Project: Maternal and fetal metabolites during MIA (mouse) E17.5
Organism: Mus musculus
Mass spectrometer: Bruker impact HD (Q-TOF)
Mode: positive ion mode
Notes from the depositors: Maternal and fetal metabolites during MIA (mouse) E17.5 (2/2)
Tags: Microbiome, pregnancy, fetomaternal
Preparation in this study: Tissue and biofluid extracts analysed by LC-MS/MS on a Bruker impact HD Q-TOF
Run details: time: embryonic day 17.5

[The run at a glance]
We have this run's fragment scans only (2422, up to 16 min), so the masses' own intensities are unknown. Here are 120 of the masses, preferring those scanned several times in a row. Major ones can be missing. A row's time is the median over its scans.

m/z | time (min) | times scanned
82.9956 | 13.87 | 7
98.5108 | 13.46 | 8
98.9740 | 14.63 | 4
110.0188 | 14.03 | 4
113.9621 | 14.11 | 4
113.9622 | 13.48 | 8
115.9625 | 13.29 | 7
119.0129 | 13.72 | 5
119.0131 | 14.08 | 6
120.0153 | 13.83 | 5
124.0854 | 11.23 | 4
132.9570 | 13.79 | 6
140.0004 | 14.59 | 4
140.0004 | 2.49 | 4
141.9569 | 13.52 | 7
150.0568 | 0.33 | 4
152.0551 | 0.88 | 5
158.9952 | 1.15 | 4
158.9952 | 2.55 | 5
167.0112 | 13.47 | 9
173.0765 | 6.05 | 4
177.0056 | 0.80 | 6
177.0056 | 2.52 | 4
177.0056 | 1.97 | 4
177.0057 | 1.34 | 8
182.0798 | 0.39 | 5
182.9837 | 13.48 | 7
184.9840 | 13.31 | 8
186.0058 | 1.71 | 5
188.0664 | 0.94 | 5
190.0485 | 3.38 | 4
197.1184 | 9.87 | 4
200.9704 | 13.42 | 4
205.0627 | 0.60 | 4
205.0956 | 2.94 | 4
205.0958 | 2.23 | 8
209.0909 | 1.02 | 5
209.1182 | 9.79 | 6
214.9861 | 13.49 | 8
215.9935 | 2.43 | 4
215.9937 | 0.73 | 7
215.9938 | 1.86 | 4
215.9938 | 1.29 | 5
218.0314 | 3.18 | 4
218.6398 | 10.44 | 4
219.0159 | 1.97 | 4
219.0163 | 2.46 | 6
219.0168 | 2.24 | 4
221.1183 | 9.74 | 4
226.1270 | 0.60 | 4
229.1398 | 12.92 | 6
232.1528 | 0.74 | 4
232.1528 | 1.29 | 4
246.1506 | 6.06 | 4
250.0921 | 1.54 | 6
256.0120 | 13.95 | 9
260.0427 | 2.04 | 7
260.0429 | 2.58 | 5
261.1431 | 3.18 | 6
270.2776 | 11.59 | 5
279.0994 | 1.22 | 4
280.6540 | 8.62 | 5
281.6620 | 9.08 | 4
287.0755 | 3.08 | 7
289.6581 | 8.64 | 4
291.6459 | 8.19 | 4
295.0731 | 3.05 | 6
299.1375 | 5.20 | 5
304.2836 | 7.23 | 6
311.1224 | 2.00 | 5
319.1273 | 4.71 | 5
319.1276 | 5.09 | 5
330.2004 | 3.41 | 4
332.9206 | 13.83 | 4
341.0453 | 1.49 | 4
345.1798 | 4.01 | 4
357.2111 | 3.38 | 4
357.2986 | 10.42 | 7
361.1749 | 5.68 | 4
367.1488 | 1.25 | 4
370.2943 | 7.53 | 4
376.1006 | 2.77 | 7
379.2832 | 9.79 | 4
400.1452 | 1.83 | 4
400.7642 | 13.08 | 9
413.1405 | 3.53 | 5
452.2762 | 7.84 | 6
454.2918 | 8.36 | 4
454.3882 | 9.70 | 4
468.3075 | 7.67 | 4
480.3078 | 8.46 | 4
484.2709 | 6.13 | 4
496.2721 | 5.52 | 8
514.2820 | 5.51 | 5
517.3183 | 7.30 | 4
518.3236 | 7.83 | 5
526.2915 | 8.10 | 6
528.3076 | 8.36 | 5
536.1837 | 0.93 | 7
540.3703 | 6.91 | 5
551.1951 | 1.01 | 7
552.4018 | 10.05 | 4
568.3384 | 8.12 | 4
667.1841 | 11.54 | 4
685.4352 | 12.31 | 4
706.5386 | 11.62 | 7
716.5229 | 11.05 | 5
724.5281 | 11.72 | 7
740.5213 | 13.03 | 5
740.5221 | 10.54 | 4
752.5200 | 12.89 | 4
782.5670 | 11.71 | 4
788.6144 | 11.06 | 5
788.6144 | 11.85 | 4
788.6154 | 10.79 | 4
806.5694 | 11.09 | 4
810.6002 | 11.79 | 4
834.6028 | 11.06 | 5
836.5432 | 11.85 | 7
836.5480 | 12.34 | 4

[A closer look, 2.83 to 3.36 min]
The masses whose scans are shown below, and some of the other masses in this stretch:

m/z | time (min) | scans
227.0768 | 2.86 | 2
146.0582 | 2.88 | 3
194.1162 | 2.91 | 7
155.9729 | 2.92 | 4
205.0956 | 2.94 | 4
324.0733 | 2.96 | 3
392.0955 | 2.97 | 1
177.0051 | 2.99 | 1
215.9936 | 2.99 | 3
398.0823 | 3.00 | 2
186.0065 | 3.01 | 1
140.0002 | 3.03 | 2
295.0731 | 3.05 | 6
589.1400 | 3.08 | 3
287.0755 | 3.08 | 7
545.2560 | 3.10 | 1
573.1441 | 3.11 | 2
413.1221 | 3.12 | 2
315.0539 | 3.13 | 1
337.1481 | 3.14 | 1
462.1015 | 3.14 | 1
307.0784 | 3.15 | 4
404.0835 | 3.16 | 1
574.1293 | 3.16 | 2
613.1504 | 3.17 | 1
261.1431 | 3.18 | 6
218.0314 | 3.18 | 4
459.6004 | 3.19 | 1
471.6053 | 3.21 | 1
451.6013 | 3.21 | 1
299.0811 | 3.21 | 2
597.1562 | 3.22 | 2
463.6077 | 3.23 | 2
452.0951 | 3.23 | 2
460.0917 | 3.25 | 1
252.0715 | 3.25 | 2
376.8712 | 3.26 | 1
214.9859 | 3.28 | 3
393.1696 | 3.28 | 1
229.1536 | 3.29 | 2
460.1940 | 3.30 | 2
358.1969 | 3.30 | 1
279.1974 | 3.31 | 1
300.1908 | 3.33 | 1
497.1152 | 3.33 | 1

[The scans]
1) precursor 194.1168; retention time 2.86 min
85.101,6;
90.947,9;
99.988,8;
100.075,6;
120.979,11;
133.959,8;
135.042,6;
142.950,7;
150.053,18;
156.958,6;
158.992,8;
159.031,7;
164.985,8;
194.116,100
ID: Tentative composition C11H16NO2+.

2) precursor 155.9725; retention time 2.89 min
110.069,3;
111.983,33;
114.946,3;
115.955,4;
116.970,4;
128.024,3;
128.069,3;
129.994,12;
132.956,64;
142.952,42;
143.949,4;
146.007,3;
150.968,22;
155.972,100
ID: Reads as inorganic or metal-containing ion.

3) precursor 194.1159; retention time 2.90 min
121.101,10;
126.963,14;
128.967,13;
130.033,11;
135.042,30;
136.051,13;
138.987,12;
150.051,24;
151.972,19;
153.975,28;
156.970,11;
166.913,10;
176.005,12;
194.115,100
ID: Tentative composition C11H16NO2+. A better scan would help confirm this.

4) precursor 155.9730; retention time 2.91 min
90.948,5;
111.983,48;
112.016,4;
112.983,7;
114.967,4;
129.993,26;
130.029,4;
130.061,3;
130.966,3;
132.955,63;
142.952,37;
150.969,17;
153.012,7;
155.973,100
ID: Reads as inorganic or metal-containing ion.

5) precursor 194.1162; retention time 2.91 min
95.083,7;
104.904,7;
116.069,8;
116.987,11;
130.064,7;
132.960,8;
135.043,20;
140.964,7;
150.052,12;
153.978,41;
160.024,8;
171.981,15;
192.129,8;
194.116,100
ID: Tentative composition C11H16NO2+. A better scan would help confirm this.

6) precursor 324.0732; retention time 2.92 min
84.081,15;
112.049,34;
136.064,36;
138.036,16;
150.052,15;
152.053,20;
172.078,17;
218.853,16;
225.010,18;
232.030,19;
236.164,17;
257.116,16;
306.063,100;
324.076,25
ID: Small ions: 112.049 C4H6N3O+.

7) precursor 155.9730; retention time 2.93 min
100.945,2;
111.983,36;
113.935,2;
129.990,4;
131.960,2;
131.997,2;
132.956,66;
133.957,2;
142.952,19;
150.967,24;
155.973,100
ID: Reads as inorganic or metal-containing ion.

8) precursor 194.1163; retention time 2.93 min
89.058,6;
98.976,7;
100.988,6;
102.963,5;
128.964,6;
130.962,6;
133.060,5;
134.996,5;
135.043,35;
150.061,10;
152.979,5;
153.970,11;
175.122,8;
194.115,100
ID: Tentative composition C11H16NO2+. A better scan would help confirm this.

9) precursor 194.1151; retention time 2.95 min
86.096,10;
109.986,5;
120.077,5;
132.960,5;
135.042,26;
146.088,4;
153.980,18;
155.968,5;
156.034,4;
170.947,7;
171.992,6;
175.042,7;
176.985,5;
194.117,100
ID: Small ions: 86.096 C5H12N+. Often a marker: 86.096 (leucine or isoleucine immonium); isomers are possible.

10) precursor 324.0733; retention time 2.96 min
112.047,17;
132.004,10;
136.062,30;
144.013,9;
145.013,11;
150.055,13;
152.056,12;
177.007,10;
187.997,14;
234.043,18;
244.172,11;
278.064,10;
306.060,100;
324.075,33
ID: Neutral losses: H2O to 306.060. Small ions: 145.013 C5H5O5+.

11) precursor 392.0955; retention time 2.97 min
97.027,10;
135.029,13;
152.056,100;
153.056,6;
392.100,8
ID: Ion C12H19N5O8P+, likely [M+H]+ of C12H18N5O8P; structure open.
Structure candidates for C12H18N5O8P [M+H]+, most likely first:
CCOP(=O)(O)OCC1OC(n2cnc3c(=O)[nH]c(N)nc32)C(O)C1O (in silico), p=0.05
CCOP(=O)(O)OC1C(CO)OC(n2cnc3c(=O)[nH]c(N)nc32)C1O, p=0.04
CCC1(n2cnc3c(=O)[nH]c(N)nc32)OC(CO)C(OP(=O)(O)O)C1O, p=0.03
other, p=0.88
Assigned peaks:
m/z 97.027 C5H5O2+
m/z 135.029 C5H3N4O+
m/z 152.056 C5H6N5O+

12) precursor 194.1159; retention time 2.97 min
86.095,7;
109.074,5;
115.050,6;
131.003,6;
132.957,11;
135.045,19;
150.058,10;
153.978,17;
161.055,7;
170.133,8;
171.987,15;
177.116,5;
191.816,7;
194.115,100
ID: Tentative composition C11H16NO2+. A better scan would help confirm this.

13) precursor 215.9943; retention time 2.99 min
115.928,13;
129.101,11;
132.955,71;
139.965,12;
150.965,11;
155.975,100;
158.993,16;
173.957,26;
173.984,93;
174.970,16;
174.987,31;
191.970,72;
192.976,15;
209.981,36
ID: Reads as inorganic or metal-containing ion.

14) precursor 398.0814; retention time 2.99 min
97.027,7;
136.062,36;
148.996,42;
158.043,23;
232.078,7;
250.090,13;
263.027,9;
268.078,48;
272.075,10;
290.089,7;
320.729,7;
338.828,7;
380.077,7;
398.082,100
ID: Ion C12H18N5NaO7P+, likely [M+Na]+ of C12H18N5O7P; structure open.
Assigned peaks:
m/z 97.027 C5H5O2+
m/z 290.089 C10H17N3O5P+
m/z 398.082 precursor

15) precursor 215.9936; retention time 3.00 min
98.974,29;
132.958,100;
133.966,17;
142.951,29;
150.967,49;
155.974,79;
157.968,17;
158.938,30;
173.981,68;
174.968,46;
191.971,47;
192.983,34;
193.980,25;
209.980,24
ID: Reads as inorganic or metal-containing ion. A better scan would help confirm this.

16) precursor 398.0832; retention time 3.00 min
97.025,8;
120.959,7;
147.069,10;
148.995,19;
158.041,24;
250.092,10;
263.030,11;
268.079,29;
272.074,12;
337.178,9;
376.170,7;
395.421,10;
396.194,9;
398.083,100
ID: Ion C12H18N5NaO7P+, likely [M+Na]+ of C12H18N5O7P; structure open. A better scan would help confirm this.
Structure candidates for C12H18N5O7P [M+Na]+, most likely first:
CCOP(=O)(O)OCC1OC(n2cnc3c(N)ncnc32)C(O)C1O, p=0.23
COP(=O)(OC)OCC1OC(n2cnc3c(N)ncnc32)C(O)C1O, p=0.17
Nc1ncnc2c1ncn2C1OC(COCCP(=O)(O)O)C(O)C1O, p=0.05
CCOC1C(O)C(COP(=O)(O)O)OC1n1cnc2c(N)ncnc21, p=0.04
other, p=0.51
Assigned peaks:
m/z 97.025 C3H6NaO2+
m/z 398.083 precursor

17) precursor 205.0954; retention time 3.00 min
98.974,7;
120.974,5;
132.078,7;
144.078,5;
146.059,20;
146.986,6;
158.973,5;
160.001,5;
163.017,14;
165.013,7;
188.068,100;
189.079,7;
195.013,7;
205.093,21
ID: Ion C11H13N2O2+, likely [M+H]+ of C11H12N2O2; structure open.
Structure candidates for C11H12N2O2 [M+H]+, most likely first:
Tryptophan, NC(Cc1c[nH]c2ccccc12)C(=O)O, p=0.26
2-(1H-indol-3-ylmethylamino)acetic acid, O=C(O)CNCc1c[nH]c2ccccc12, p=0.04
other, p=0.70
Assigned peaks:
m/z 146.059 C9H8NO+
m/z 188.068 C11H10NO2+
m/z 205.093 precursor

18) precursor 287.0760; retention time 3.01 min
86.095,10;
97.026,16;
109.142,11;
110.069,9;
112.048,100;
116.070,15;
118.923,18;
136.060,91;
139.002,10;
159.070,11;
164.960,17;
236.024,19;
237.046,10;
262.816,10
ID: Small ions: 116.070 C5H10NO2+, 112.048 C4H6N3O+, 86.095 C5H12N+.

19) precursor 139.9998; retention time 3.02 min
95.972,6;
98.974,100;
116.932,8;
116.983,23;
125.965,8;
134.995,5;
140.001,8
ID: Reads as inorganic or metal-containing ion.

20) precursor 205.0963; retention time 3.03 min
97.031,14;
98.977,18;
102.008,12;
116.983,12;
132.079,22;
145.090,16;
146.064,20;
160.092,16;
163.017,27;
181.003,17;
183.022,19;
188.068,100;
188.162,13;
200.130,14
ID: Ion formula C11H13N2O2+; adduct and structure open. Much of the strong signal is not assigned to this ion.

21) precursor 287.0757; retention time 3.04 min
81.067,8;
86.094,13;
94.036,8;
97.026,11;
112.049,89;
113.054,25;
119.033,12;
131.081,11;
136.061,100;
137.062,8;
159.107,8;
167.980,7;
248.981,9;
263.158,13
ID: Small ions: 112.049 C4H6N3O+, 86.094 C5H12N+.

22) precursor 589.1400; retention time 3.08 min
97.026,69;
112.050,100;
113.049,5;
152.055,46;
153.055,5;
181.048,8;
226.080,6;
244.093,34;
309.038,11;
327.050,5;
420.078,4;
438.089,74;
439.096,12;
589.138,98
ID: Tentatively Nc1ccn(C2OC(COP(=O)(O)OC3C(CO)OC(n4cnc5c(=O)[nH]c(N)nc54)C3O)C(O)C2O)c(=O)n1 or a related isomer (C19H25N8O12P, [M+H]+). Likely class: Pyrimidine nucleotides.
Structure candidates for C19H25N8O12P [M+H]+, most likely first:
Nc1ccn(C2OC(COP(=O)(O)OC3C(CO)OC(n4cnc5c(=O)[nH]c(N)nc54)C3O)C(O)C2O)c(=O)n1, p=0.16
Nc1ccn(C2OC(CO)C(OP(=O)(O)OCC3OC(n4cnc5c(=O)[nH]c(N)nc54)C(O)C3O)C2O)c(=O)n1, p=0.06
N=c1ccn(C2OC(CO)C(O)C2OP(=O)(O)OCC2OC(n3cnc4c(O)nc(=N)[nH]c43)C(O)C2O)c(O)n1, p=0.03
other, p=0.75
Assigned peaks:
m/z 97.026 C3H3N3O+•
m/z 112.050 C4H6N3O+
m/z 589.138 precursor

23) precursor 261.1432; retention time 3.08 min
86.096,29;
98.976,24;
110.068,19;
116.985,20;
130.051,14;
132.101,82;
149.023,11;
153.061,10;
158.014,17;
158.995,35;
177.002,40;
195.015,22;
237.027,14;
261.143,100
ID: Tentative composition C11H21N2O5+.

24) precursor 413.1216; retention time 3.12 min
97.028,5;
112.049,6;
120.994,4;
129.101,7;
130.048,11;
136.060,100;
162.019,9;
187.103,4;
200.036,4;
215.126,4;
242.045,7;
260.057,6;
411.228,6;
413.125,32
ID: Ion C15H21N6O6S+, likely [M+H]+ of C15H20N6O6S; structure open.
Structure candidates for C15H20N6O6S [M+H]+, most likely first:
CC(=O)NC(CSCC1OC(n2cnc3c(N)ncnc32)C(O)C1O)C(=O)O (in silico), p=0.22
other, p=0.78
Assigned peaks:
m/z 97.028 C5H5O2+
m/z 112.049 C4H6N3O+
m/z 120.994 C3H5O3S+
m/z 129.101 C6H13N2O+
m/z 130.048 C5H8NO3+
m/z 200.036 C8H10NO3S+
m/z 242.045 C10H12NO4S+
m/z 413.125 precursor

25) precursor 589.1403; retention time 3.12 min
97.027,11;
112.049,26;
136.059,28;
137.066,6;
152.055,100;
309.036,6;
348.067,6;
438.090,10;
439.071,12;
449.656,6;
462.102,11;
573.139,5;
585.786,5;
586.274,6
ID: Ion C19H26N8O12P+, likely [M+H]+ of C19H25N8O12P; structure open.
Structure candidates for C19H25N8O12P [M+H]+, most likely first:
Nc1ccn(C2OC(COP(=O)(O)OC3C(CO)OC(n4cnc5c(=O)[nH]c(N)nc54)C3O)C(O)C2O)c(=O)n1, p=0.32
Nc1ccn(C2OC(CO)C(OP(=O)(O)OCC3OC(n4cnc5c(=O)[nH]c(N)nc54)C(O)C3O)C2O)c(=O)n1, p=0.15
Nc1ccn(C2OC(COP(=O)(O)OC3C(O)C(CO)OC3n3cnc4c(=O)[nH]c(N)nc43)C(O)C2O)c(=O)n1, p=0.12
N=c1ccn(C2OC(CO)C(O)C2OP(=O)(O)OCC2OC(n3cnc4c(O)nc(=N)[nH]c43)C(O)C2O)c(O)n1, p=0.04
Nc1ccn(C2OC(COP(=O)(O)OCC3OC(n4cnc5c(=O)[nH]c(N)nc54)C(O)C3O)C(O)C2O)c(=O)n1, p=0.03
other, p=0.34
Assigned peaks:
m/z 97.027 C5H5O2+
m/z 112.049 C4H6N3O+
m/z 136.059 C4H10NO4+
m/z 152.055 C5H6N5O+

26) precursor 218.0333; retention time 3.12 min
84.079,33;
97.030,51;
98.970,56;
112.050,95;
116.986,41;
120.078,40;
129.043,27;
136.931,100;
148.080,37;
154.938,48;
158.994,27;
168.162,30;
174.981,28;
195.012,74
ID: Unknown.

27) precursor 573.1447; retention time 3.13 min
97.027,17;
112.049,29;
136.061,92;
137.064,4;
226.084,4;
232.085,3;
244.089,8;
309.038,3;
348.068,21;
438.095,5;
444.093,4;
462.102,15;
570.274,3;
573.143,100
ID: Tentatively Nc1ccn(C2OC(CO)C(O)C2OP(=O)(O)OCC2OC(n3cnc4c(N)ncnc43)C(O)C2O)c(=O)n1 or a related isomer (C19H25N8O11P, [M+H]+).
Assigned peaks:
m/z 97.027 C5H5O2+
m/z 112.049 C4H6N3O+
m/z 136.061 C5H6N5+
m/z 573.143 precursor

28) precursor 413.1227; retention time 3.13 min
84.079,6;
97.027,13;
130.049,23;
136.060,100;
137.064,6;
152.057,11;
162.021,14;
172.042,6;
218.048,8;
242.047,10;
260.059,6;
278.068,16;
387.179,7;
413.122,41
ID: Tentative composition C15H21N6O6S+.
Assigned peaks:
m/z 84.079 C5H10N+
m/z 97.027 C5H5O2+
m/z 130.049 C5H8NO3+
m/z 152.057 C7H8N2O2+•
m/z 162.021 C5H8NO3S+
m/z 172.042 C7H10NO2S+
m/z 218.048 C9H8N5S+
m/z 242.047 C10H12NO4S+
m/z 413.122 precursor

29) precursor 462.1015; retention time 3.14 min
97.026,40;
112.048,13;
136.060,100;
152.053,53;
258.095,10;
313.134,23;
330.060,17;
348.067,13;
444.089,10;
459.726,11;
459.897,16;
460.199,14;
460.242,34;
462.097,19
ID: Neutral losses: C5H8O4 to 330.060. Small ions: 112.048 C4H6N3O+.

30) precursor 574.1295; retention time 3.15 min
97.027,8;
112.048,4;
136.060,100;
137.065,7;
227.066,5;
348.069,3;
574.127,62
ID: Ion C19H25N7O12P+, likely [M+H]+ of C19H24N7O12P; structure open.
Structure candidates for C19H24N7O12P [M+H]+, most likely first:
Nc1ncnc2c1ncn2C1OC(CO)C(OP(=O)(O)OCC2OC(n3ccc(=O)[nH]c3=O)C(O)C2O)C1O, p=0.25
Uridylyladenosine, Nc1ncnc2c1ncn2C1OC(COP(=O)(O)OC2C(CO)OC(n3ccc(=O)[nH]c3=O)C2O)C(O)C1O, p=0.17
other, p=0.58
Assigned peaks:
m/z 97.027 C5H5O2+
m/z 574.127 precursor

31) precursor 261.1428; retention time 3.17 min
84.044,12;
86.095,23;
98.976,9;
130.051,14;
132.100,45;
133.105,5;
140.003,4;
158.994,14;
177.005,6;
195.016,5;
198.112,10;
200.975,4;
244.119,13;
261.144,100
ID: Tentatively gamma-Glutamylleucine, CC(C)CC(NC(=O)CCC(N)C(=O)O)C(=O)O or a related isomer (C11H20N2O5, [M+H]+).
Structure candidates for C11H20N2O5 [M+H]+, most likely first:
gamma-Glutamylleucine, CC(C)CC(NC(=O)CCC(N)C(=O)O)C(=O)O, p=0.34
gamma-Glu-Ile, CCC(C)C(NC(=O)CCC(N)C(=O)O)C(=O)O, p=0.28
2-[[(4S)-4-amino-4-carboxybutanoyl]amino]hexanoic acid, CCCCC(NC(=O)CCC(N)C(=O)O)C(=O)O, p=0.07
other, p=0.31
Assigned peaks:
m/z 84.044 C4H6NO+
m/z 86.095 C5H12N+
m/z 130.051 C8H6N2+•
m/z 132.100 C6H14NO2+
m/z 261.144 precursor

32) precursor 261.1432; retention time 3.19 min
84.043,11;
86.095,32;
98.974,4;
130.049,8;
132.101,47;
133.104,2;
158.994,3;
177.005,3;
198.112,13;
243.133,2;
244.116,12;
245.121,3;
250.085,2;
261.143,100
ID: Tentatively 2-[[(4S)-4-amino-4-carboxybutanoyl]amino]hexanoic acid, CCCCC(NC(=O)CCC(N)C(=O)O)C(=O)O or a related isomer (C11H20N2O5, [M+H]+).
Assigned peaks:
m/z 84.043 C4H6NO+
m/z 86.095 C5H12N+
m/z 130.049 C5H8NO3+
m/z 132.101 C6H14NO2+
m/z 198.112 C10H16NO3+
m/z 243.133 C11H19N2O4+
m/z 244.116 C11H18NO5+
m/z 261.143 precursor

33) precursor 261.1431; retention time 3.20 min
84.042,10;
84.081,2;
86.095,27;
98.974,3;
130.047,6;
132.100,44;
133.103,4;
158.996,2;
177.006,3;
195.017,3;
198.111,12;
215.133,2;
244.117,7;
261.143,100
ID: Tentatively 2-[[(4S)-4-amino-4-carboxybutanoyl]amino]hexanoic acid, CCCCC(NC(=O)CCC(N)C(=O)O)C(=O)O or a related isomer (C11H20N2O5, [M+H]+).
Assigned peaks:
m/z 84.042 C4H6NO+
m/z 84.081 C5H10N+
m/z 86.095 C5H12N+
m/z 132.100 C6H14NO2+
m/z 198.111 C10H16NO3+
m/z 244.117 C11H18NO5+
m/z 261.143 precursor

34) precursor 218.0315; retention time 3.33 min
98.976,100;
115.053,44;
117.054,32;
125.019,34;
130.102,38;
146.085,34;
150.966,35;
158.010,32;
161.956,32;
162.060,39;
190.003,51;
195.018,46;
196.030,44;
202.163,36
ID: Neutral losses: C2H4O2 to 158.010.

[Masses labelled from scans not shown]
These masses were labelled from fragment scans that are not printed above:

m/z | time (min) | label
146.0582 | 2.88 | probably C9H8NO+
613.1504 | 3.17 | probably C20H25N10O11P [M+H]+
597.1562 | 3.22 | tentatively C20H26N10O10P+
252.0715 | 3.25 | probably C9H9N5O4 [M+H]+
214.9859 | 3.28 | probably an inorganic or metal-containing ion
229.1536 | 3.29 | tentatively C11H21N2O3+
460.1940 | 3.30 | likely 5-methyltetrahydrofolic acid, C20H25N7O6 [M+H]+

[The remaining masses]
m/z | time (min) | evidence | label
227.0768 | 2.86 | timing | probably [M+Na]+ of the molecule that gives 205.0956 (C11H12N2O2)
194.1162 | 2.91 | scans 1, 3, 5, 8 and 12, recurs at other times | tentatively C11H16NO2+ (perhaps background, or a peak's tail)
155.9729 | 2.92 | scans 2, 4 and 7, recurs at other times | probably an inorganic or metal-containing ion (perhaps background, or a peak's tail)
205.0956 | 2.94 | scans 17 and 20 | probably C11H12N2O2 [M+H]+
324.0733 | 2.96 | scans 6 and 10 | unknown
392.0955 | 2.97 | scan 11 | probably C12H18N5O8P [M+H]+
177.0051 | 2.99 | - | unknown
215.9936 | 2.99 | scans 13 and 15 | probably an inorganic or metal-containing ion
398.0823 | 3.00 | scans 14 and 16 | probably C12H18N5O7P [M+Na]+
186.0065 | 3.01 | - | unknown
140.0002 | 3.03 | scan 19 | probably an inorganic or metal-containing ion
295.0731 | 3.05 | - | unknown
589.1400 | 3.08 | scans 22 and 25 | tentatively Nc1ccn(C2OC(COP(=O)(O)OC3C(CO)OC(n4cnc5c(=O)[nH]c(N)nc54)C3O)C(O)C2O)c(=O)n1 or an isomer, C19H25N8O12P [M+H]+
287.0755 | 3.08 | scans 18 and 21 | unknown
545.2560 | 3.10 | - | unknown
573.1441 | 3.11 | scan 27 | tentatively Nc1ccn(C2OC(CO)C(O)C2OP(=O)(O)OCC2OC(n3cnc4c(N)ncnc43)C(O)C2O)c(=O)n1 or an isomer, C19H25N8O11P [M+H]+
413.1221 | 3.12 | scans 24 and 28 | probably C15H20N6O6S [M+H]+
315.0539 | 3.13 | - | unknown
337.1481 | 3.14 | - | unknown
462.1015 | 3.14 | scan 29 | unknown
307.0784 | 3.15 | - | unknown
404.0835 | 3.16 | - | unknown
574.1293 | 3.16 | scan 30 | probably C19H24N7O12P [M+H]+
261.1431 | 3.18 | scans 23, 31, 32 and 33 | tentatively gamma-Glutamylleucine or an isomer, C11H20N2O5 [M+H]+
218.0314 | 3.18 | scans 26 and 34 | unknown
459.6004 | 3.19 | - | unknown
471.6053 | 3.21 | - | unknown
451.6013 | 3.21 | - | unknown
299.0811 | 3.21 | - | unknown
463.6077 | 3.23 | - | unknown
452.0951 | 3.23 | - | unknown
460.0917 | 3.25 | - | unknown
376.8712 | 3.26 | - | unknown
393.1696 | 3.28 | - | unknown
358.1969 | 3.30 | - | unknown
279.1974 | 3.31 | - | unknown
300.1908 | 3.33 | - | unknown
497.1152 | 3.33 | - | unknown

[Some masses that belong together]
- At 2.94 min, 2 masses probably come from one molecule, C11H12N2O2: 205.0956 [M+H]+ and 227.0768 [M+Na]+.